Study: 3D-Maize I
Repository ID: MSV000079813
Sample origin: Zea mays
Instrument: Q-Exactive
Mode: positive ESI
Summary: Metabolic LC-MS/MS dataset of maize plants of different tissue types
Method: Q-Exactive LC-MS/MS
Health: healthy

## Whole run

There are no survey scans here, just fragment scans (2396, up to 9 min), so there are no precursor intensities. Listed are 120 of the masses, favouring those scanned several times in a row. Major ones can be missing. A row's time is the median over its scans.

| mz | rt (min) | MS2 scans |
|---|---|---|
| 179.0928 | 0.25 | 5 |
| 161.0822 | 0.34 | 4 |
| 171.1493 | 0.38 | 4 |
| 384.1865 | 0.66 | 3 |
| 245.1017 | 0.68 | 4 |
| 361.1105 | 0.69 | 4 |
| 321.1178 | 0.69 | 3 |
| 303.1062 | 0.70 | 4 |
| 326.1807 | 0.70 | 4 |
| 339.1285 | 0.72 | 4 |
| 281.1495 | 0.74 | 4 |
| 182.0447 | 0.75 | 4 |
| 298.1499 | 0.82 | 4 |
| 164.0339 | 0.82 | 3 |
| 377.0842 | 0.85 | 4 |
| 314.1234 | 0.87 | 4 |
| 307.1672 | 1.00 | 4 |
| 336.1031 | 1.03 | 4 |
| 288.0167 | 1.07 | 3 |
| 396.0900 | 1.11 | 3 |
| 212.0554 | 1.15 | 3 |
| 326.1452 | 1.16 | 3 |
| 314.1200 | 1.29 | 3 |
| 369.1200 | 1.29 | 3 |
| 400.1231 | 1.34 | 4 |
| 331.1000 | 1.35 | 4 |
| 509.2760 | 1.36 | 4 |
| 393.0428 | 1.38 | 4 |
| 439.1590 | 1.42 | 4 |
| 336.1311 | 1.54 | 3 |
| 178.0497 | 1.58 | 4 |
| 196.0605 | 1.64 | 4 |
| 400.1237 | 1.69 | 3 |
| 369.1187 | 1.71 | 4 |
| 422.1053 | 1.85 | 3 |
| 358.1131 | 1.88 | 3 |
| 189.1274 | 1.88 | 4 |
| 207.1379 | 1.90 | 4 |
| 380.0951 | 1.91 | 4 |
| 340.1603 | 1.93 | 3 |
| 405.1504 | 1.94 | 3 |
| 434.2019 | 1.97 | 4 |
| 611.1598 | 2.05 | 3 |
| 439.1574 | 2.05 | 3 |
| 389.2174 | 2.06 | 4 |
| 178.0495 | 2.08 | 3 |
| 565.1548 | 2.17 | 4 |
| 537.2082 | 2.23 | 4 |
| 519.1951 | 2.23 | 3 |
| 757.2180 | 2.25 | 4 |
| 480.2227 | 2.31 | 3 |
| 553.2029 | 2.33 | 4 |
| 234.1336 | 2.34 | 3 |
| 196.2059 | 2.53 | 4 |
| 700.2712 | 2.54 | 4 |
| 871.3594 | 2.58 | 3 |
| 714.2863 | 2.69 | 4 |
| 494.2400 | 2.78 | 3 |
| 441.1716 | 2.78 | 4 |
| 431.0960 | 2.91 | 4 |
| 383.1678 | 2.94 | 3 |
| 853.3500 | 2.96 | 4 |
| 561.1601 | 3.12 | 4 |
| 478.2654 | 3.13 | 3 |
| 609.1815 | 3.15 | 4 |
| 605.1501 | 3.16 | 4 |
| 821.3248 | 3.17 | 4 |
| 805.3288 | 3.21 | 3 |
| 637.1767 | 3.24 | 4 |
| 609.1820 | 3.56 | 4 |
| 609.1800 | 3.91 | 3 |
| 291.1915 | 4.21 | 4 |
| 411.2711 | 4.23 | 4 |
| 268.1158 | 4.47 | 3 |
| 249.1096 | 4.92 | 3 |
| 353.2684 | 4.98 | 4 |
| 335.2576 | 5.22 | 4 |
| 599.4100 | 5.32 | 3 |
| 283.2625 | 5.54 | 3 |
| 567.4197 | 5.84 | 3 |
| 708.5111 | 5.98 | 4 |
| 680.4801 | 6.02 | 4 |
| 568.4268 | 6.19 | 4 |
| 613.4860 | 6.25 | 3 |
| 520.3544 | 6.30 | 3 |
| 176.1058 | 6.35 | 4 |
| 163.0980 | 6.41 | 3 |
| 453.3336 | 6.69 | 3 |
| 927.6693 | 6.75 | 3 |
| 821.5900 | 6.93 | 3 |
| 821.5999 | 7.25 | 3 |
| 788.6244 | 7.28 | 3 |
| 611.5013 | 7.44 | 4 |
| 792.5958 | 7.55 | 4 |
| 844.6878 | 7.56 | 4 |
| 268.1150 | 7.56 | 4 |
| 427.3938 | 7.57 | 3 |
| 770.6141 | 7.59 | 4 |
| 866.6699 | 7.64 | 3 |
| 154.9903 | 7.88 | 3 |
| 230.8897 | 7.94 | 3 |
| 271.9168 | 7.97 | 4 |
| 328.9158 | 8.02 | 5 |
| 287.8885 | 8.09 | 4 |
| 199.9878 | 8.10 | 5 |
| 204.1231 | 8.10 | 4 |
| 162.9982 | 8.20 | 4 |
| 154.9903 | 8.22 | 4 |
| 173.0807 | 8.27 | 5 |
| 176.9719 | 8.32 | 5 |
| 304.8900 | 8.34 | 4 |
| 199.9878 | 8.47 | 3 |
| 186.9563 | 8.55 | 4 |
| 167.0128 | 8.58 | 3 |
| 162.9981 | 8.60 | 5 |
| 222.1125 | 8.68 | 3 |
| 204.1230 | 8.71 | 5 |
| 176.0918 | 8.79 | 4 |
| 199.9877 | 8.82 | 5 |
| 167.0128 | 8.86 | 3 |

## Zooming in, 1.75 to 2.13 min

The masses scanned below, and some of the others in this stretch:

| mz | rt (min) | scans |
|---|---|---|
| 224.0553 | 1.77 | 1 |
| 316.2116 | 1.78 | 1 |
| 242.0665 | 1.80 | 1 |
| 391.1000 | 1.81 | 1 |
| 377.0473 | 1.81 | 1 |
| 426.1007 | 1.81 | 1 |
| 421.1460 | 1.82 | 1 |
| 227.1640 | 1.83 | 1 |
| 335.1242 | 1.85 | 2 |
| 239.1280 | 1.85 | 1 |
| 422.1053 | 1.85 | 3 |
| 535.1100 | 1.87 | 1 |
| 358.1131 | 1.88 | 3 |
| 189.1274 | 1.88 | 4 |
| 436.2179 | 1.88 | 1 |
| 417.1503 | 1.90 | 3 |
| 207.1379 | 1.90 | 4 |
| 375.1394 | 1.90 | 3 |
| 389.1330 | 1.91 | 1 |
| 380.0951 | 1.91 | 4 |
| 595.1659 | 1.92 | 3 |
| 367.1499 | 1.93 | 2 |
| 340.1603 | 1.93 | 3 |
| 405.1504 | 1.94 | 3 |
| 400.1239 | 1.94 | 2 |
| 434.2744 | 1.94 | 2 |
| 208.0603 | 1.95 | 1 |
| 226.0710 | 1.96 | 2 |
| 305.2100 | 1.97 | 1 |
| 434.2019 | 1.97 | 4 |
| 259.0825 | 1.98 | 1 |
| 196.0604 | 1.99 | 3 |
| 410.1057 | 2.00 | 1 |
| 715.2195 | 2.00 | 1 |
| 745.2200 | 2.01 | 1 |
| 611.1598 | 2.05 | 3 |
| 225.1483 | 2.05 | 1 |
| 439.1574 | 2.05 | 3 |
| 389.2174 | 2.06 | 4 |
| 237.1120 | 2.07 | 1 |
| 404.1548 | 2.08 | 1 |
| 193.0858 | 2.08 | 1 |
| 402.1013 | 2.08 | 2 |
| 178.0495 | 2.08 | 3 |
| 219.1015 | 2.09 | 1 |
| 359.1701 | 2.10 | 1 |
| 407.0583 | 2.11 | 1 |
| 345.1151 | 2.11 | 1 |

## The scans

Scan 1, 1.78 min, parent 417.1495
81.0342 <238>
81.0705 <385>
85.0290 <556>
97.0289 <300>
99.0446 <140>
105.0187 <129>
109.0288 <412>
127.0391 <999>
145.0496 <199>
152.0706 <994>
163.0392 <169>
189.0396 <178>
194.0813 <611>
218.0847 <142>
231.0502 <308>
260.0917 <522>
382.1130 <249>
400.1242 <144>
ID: C17H25N2O10+; most likely C17H21NO10 as [M+NH4]+. No structure assigned. Confidence 0.95.
Structure candidates for C17H21NO10 [M+NH4]+, most likely first:
  O=C(O)CC(=O)OCC1OC(N2C(=O)C3CC=CCC3C2=O)C(O)C(O)C1O (in silico): 12%
  none of these: 88%

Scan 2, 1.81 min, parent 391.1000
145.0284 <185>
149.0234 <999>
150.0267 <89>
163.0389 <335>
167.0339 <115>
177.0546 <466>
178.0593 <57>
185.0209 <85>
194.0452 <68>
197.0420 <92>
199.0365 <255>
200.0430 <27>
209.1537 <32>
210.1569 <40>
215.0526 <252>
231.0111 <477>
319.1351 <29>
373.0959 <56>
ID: [M+Na]+ of C17H20O9: 3-O-Feruloylquinic acid, COc1cc(C=CC(=O)OC2CC(O)(C(=O)O)CC(O)C2O)ccc1O, or an isomer much like it. Confidence 1.00. Likely class: Organooxygen compounds.
Structure candidates for C17H20O9 [M+Na]+, most likely first:
  3-O-Feruloylquinic acid, COc1cc(C=CC(=O)OC2CC(O)(C(=O)O)CC(O)C2O)ccc1O: 36%
  4-Feruloylquinic acid, COc1cc(C=CC(=O)OC2C(O)CC(O)(C(=O)O)CC2O)ccc1O: 9%
  COc1ccc(C=CC(=O)OC2C(O)CC(O)(C(=O)O)CC2O)cc1O: 4%
  COc1ccc(C=CC(=O)OC2CC(O)(C(=O)O)CC(O)C2O)cc1O: 3%
  none of these: 48%

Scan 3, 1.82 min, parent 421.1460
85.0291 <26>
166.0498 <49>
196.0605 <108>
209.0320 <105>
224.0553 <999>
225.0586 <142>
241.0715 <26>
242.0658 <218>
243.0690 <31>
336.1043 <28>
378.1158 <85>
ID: Peaks explained: 242.0658 C10H12NO6+, 224.0553 C10H10NO5+, 196.0605 C9H10NO4+, 166.0498 C8H8NO3+. C16H25N2O11+; most likely C16H21NO11 as [M+NH4]+. No structure assigned. Confidence 0.97.

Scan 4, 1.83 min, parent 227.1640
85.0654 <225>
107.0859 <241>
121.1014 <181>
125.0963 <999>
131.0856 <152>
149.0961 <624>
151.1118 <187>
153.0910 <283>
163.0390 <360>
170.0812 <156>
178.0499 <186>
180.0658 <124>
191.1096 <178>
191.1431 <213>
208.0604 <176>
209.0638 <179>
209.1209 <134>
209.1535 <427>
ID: Peaks explained: 209.1535 C13H21O2+, 153.0910 C9H13O2+, 149.0961 C10H13O+, 125.0963 C8H13O+. The ion is C13H23O3+. Confidence 1.00.

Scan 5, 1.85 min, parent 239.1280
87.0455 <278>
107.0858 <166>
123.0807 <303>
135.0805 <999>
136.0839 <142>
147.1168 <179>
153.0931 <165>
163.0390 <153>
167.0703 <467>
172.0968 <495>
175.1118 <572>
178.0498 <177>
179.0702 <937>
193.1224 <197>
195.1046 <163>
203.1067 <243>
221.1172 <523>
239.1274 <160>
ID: The ion is C13H19O4+. Confidence 0.98.

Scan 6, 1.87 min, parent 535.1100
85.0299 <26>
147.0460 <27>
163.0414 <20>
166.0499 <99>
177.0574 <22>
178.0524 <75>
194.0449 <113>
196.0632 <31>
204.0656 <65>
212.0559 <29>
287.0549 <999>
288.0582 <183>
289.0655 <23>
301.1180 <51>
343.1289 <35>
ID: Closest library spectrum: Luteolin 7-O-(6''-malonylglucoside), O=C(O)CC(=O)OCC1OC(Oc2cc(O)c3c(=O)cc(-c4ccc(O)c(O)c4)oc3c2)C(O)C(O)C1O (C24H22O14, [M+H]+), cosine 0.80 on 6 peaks; too weak to name it.

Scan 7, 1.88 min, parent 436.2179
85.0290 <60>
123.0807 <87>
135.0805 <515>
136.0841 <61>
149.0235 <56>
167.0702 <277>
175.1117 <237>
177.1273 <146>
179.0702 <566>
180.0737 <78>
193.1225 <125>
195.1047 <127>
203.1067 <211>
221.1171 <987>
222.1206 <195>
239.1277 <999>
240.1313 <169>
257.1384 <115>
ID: Fragment formulas: 239.1277 C13H19O4+, 221.1171 C13H17O3+. C19H34NO10+; most likely C19H30O10 as [M+NH4]+. No structure assigned. Confidence 0.99.

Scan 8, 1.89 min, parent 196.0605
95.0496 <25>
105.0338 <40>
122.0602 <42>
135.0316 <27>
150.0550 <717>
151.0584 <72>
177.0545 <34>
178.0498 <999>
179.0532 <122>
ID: Assigned product ions: 178.0498 C9H8NO3+, 150.0550 C8H8NO2+, 122.0602 C7H8NO+. The ion is C9H10NO4+. Possibly formed in the source. Confidence 1.00.

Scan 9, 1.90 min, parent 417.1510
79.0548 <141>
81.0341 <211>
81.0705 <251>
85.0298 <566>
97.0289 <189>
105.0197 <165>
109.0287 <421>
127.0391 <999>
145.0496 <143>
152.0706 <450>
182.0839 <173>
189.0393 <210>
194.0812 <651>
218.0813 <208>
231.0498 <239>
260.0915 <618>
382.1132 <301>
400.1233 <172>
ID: C17H25N2O10+; most likely C17H21NO10 as [M+NH4]+. No structure assigned. Confidence 0.95.
Structure candidates for C17H21NO10 [M+NH4]+, most likely first:
  O=C(O)CC(=O)OCC1OC(N2C(=O)C3CC=CCC3C2=O)C(O)C(O)C1O (in silico): 12%
  none of these: 88%

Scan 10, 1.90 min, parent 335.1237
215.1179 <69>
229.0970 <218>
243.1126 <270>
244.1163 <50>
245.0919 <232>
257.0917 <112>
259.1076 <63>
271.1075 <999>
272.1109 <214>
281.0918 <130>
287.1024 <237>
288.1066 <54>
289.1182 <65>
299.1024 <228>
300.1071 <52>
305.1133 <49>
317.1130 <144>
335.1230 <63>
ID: The ion is C16H19N2O6+. Confidence 0.99.

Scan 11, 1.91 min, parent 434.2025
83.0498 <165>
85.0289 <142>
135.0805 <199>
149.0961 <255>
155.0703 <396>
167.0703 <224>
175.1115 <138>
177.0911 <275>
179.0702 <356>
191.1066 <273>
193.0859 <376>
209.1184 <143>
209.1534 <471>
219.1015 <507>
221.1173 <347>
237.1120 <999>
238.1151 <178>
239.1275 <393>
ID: C19H32NO10+; most likely C19H28O10 as [M+NH4]+. No structure assigned. Confidence 0.92.

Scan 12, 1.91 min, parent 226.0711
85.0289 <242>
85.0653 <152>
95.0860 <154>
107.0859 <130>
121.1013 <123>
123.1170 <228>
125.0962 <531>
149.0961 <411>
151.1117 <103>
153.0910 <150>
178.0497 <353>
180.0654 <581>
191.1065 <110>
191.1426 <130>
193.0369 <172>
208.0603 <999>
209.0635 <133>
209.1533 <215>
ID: C10H12NO5+; most likely C10H11NO5 as [M+H]+. No structure assigned. Confidence 0.96.
Structure candidates for C10H11NO5 [M+H]+, most likely first:
  HM2BOA, COc1ccc2c(c1OC)OC(O)C(=O)N2: 35%
  COc1c(CO)ccc2c1OC(O)C(=O)N2: 6%
  7-amino-3-hydroxy-4,6-dimethoxy-3H-2-benzofuran-1-one, COc1cc(OC)c2c(c1N)C(=O)OC2O: 5%
  none of these: 54%

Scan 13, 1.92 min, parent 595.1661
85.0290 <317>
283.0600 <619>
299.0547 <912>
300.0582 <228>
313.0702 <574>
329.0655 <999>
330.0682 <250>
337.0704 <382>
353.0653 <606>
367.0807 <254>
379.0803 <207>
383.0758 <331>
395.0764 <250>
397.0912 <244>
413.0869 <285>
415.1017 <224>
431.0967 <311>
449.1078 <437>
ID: Level 3: related to the [M+H-H2O]+ ion of Neoeriocitrin, CC1OC(OC2C(Oc3cc(O)c4c(c3)OC(c3ccc(O)c(O)c3)CC4=O)OC(CO)C(O)C2O)C(O)C(O)C1O, with +O (+15.9949 Da). 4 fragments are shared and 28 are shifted. Ion formula C27H31O15+. Likely change: an extra oxygen (hydroxylated or oxidized form). Treat the relationship as a lead only.

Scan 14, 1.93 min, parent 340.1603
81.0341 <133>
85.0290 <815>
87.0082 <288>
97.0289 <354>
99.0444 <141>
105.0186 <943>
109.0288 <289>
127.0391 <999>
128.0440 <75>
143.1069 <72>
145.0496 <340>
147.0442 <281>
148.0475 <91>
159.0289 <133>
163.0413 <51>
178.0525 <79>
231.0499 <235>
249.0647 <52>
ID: Assigned product ions: 127.0391 C6H7O3+, 105.0186 C3H5O4+, 97.0289 C5H5O2+, 85.0290 C4H5O2+. C13H26NO9+; most likely C13H22O9 as [M+NH4]+. No structure assigned. Confidence 0.99.

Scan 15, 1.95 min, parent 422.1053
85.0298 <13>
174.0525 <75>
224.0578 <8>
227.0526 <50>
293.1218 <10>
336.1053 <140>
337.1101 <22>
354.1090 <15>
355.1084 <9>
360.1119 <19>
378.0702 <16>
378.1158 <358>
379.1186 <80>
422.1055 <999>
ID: Comes out with scan 1, and the two masses fit one molecule, C17H21NO10, as [M+NH4]+ there and [M+Na]+ here. The ion is then C17H21NNaO10+.
Structure candidates for C17H21NO10 [M+Na]+, most likely first:
  CC(=O)Nc1ccc(OC2OC(COC(=O)CC(=O)O)C(O)C(O)C2O)cc1 (in silico): 7%
  O=C(O)CC(=O)OCC1OC(Oc2cc3c(cc2O)NCC3)C(O)C(O)C1O (in silico): 3%
  none of these: 90%

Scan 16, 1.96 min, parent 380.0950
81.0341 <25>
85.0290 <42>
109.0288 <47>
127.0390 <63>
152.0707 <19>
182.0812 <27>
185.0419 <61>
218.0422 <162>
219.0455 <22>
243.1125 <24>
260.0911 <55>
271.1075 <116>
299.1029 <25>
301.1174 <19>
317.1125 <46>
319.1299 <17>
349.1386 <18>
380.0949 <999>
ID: C15H19NNaO9+; most likely C15H19NO9 as [M+Na]+. No structure assigned. Confidence 0.93.
Structure candidates for C15H19NO9 [M+Na]+, most likely first:
  cyclo-dopa 5-O-glucoside, O=C(O)C1Cc2cc(OC3OC(CO)C(O)C(O)C3O)c(O)cc2N1: 6%
  HMBOA + O-Hex, COc1ccc2c(c1)OC(OC1OC(CO)C(O)C(O)C1O)C(=O)N2: 4%
  none of these: 90%

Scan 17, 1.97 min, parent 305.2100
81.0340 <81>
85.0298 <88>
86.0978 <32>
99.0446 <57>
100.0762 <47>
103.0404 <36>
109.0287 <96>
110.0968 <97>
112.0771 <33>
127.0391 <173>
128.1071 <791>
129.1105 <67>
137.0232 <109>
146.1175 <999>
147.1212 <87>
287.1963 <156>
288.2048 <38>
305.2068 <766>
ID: Fragments with one fitting formula: 110.0968 C7H12N+, 109.0287 C6H5O2+, 99.0446 C5H7O2+, 81.0340 C5H5O+.

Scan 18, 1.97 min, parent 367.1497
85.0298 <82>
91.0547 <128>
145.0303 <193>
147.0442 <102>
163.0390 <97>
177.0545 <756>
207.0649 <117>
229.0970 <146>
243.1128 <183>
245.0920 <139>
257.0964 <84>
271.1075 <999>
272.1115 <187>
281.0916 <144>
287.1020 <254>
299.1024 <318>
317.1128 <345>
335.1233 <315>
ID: Losses from the precursor: CH4O to 335.1233. C17H23N2O7+; most likely C17H22N2O7 as [M+H]+. No structure assigned. Confidence 0.77.

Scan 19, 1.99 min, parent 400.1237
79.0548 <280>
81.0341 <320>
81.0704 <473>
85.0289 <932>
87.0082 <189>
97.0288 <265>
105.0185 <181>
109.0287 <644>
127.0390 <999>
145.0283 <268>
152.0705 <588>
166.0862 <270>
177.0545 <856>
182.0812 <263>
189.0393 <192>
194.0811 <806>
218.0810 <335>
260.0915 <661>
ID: This mass peaks at the same time as that of scan 1, and together they fit one molecule, C17H21NO10, as [M+NH4]+ there and [M+H]+ here. The ion is then C17H22NO10+.

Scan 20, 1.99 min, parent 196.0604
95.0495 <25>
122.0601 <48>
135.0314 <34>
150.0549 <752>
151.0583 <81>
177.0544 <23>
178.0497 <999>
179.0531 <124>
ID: The ion is C9H10NO4+. Possibly formed in the source. Confidence 1.00.

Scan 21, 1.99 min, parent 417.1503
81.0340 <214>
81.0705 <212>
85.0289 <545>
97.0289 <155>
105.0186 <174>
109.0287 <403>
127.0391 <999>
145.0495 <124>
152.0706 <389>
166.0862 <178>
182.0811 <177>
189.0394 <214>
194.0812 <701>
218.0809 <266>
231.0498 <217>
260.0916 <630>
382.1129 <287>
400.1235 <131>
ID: C17H25N2O10+; most likely C17H21NO10 as [M+NH4]+. No structure assigned. Confidence 0.95.
Structure candidates for C17H21NO10 [M+NH4]+, most likely first:
  O=C(O)CC(=O)OCC1OC(N2C(=O)C3CC=CCC3C2=O)C(O)C(O)C1O (in silico): 12%
  none of these: 88%

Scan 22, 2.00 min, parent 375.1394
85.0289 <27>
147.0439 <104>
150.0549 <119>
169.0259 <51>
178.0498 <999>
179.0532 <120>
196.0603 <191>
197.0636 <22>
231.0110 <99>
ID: Appears at about the same time as scan 16, and together they fit one molecule, C15H19NO9, as [M+Na]+ there and [M+NH4]+ here. Fragment formulas: 196.0603 C9H10NO4+, 178.0498 C9H8NO3+, 150.0549 C8H8NO2+. [M+NH4]+ of C15H19NO9; probably HMBOA + O-Hex, COc1ccc2c(c1)OC(OC1OC(CO)C(O)C(O)C1O)C(=O)N2 or a near isomer. Confidence 0.71.

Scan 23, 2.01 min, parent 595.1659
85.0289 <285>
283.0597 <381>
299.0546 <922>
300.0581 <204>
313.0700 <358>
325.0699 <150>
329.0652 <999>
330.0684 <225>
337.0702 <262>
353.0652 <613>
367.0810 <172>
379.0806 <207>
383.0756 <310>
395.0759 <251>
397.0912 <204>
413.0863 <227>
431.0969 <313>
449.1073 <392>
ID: Assigned product ions: 449.1073 C21H21O11+, 353.0652 C19H13O7+, 329.0652 C17H13O7+, 313.0700 C17H13O6+, 299.0546 C16H11O6+, 283.0597 C16H11O5+. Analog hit: Neoeriocitrin | CC1OC(OC2C(Oc3cc(O)c4c(c3)OC(c3ccc(O)c(O)c3)CC4=O)OC(CO)C(O)C2O)C(O)C(O)C1O | [M+H-H2O]+ | delta +15.9949 | +O. (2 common, 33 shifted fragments) Ion formula C27H31O15+. Suggests an extra oxygen (hydroxylated or oxidized form). Treat the relationship as a lead only.

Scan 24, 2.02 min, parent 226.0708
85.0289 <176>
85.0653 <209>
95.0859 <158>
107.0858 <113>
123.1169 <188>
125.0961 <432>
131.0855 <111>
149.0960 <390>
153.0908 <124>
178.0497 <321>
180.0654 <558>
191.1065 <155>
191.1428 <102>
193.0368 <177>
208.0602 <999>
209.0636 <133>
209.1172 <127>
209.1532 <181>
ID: Assigned product ions: 208.0602 C10H10NO4+, 180.0654 C9H10NO3+, 178.0497 C9H8NO3+, 85.0653 C5H9O+. C10H12NO5+; most likely C10H11NO5 as [M+H]+. No structure assigned. Confidence 0.97.
Structure candidates for C10H11NO5 [M+H]+, most likely first:
  HM2BOA, COc1ccc2c(c1OC)OC(O)C(=O)N2: 35%
  COc1c(CO)ccc2c1OC(O)C(=O)N2: 6%
  7-amino-3-hydroxy-4,6-dimethoxy-3H-2-benzofuran-1-one, COc1cc(OC)c2c(c1N)C(=O)OC2O: 5%
  none of these: 54%

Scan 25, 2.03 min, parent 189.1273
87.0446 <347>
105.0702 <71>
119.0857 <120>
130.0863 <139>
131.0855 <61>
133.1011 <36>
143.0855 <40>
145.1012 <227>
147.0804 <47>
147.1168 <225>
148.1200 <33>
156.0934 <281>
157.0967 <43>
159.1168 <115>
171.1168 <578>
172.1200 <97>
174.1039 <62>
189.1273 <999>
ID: The ion is C13H17O+. Confidence 1.00.

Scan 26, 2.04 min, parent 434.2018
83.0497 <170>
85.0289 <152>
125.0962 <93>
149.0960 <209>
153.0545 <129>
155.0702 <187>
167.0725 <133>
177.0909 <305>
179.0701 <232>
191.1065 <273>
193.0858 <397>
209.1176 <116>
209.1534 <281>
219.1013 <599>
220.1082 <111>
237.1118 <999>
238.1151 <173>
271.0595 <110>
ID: C19H32NO10+; most likely C19H28O10 as [M+NH4]+. No structure assigned. Confidence 0.95.

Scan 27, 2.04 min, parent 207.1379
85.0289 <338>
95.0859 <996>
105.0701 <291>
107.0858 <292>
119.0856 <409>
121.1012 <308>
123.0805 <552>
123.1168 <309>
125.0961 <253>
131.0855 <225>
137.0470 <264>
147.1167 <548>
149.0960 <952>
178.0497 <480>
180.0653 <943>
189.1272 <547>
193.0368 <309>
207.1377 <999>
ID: Assigned ions: 149.0960 C10H13O+, 147.1167 C11H15+, 123.0805 C8H11O+, 95.0859 C7H11+. The ion is C13H19O2+. Confidence 1.00.
Structure candidates for C13H18O2 [M+H]+, most likely first:
  4-Oxo-b-ionone, CC(=O)C=CC1=C(C)C(=O)CCC1(C)C: 8%
  3,5,5-trimethyl-4-[(E)-3-oxobut-1-enyl]cyclohex-2-en-1-one, CC(=O)C=CC1C(C)=CC(=O)CC1(C)C: 5%
  none of these: 87%

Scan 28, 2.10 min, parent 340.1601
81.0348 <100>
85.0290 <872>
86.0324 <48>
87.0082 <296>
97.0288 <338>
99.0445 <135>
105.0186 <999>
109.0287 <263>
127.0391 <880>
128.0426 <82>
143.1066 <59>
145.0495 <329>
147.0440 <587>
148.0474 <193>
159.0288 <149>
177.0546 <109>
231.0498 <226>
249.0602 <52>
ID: C13H26NO9+; most likely C13H22O9 as [M+NH4]+. No structure assigned. Confidence 0.99.

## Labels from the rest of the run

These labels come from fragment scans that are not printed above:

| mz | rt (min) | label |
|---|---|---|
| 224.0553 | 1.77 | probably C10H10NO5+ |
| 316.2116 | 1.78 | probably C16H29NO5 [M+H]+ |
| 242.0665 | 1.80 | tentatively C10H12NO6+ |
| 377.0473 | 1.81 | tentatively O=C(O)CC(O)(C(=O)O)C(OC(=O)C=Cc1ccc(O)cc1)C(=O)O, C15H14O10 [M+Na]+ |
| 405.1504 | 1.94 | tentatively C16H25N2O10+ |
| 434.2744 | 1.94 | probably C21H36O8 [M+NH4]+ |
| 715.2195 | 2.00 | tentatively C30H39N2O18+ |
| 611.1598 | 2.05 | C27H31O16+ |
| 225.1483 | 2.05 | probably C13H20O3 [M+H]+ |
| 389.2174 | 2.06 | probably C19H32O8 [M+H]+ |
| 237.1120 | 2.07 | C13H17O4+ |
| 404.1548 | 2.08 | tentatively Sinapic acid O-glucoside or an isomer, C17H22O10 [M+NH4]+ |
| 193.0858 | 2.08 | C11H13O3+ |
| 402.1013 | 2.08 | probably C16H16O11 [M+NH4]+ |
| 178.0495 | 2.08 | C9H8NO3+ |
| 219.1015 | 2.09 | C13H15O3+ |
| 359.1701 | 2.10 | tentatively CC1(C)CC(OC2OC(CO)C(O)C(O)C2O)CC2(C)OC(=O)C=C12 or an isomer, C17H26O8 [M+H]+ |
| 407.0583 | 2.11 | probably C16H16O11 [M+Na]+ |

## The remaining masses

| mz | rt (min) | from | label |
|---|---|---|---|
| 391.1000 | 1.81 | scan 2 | 3-O-Feruloylquinic acid or an isomer, C17H20O9 [M+Na]+ |
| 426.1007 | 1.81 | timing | probably [M+Na]+ of the molecule that gives 421.1460 (C16H21NO11) |
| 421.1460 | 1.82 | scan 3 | probably C16H21NO11 [M+NH4]+ |
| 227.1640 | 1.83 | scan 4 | C13H23O3+ |
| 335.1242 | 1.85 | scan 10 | C16H19N2O6+ |
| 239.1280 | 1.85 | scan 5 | C13H19O4+ |
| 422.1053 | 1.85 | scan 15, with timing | probably [M+Na]+ of the molecule that gives 417.1503 (C17H21NO10) |
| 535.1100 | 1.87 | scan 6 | no label |
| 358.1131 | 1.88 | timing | probably [M+H]+ of the molecule that gives 375.1394 (likely HMBOA + O-Hex or an isomer) |
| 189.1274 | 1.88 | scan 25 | C13H17O+ |
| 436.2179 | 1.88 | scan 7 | probably C19H30O10 [M+NH4]+ |
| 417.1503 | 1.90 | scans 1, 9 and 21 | probably C17H21NO10 [M+NH4]+ |
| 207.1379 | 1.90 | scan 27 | C13H19O2+ |
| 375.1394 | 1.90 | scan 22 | likely HMBOA + O-Hex or an isomer, C15H19NO9 [M+NH4]+ |
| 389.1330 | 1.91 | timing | probably [M+Na]+ of the molecule that gives 367.1499 (C17H22N2O7) |
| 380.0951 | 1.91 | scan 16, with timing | probably [M+Na]+ of the molecule that gives 375.1394 (likely HMBOA + O-Hex or an isomer) |
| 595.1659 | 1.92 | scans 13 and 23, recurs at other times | C27H31O15+ (perhaps background, or a peak's tail) |
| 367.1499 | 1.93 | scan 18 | probably C17H22N2O7 [M+H]+ |
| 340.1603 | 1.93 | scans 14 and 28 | probably C13H22O9 [M+NH4]+ |
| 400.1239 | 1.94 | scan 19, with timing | probably [M+H]+ of the molecule that gives 417.1503 (C17H21NO10) |
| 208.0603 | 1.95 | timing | probably [M+H-H2O]+ of the molecule that gives 226.0710 (C10H11NO5) |
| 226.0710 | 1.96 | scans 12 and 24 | probably C10H11NO5 [M+H]+ |
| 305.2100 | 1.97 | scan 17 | no label |
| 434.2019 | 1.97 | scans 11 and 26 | probably C19H28O10 [M+NH4]+ |
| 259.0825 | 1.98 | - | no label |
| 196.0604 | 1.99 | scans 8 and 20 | C9H10NO4+ |
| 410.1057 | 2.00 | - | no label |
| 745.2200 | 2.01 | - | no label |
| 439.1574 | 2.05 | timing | probably [M+Na]+ of the molecule that gives 434.2019 (C19H28O10) |
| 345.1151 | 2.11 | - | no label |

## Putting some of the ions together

- At 1.82 min, 2 masses probably come from one molecule, C16H21NO11: 421.1460 [M+NH4]+ and 426.1007 [M+Na]+.
- At 1.90 min, 3 masses probably come from one molecule, C17H21NO10: 417.1503 [M+NH4]+, 400.1239 [M+H]+ and 422.1053 [M+Na]+.
- At 1.90 min, 3 masses probably come from one molecule, likely HMBOA + O-Hex or an isomer (C15H19NO9): 375.1394 [M+NH4]+, 358.1131 [M+H]+ and 380.0951 [M+Na]+.
- At 1.93 min, 2 masses probably come from one molecule, C17H22N2O7: 367.1499 [M+H]+ and 389.1330 [M+Na]+.
- At 1.96 min, 2 masses probably come from one molecule, C10H11NO5: 226.0710 [M+H]+ and 208.0603 [M+H-H2O]+.
- At 1.97 min, 2 masses probably come from one molecule, C19H28O10: 434.2019 [M+NH4]+ and 439.1574 [M+Na]+.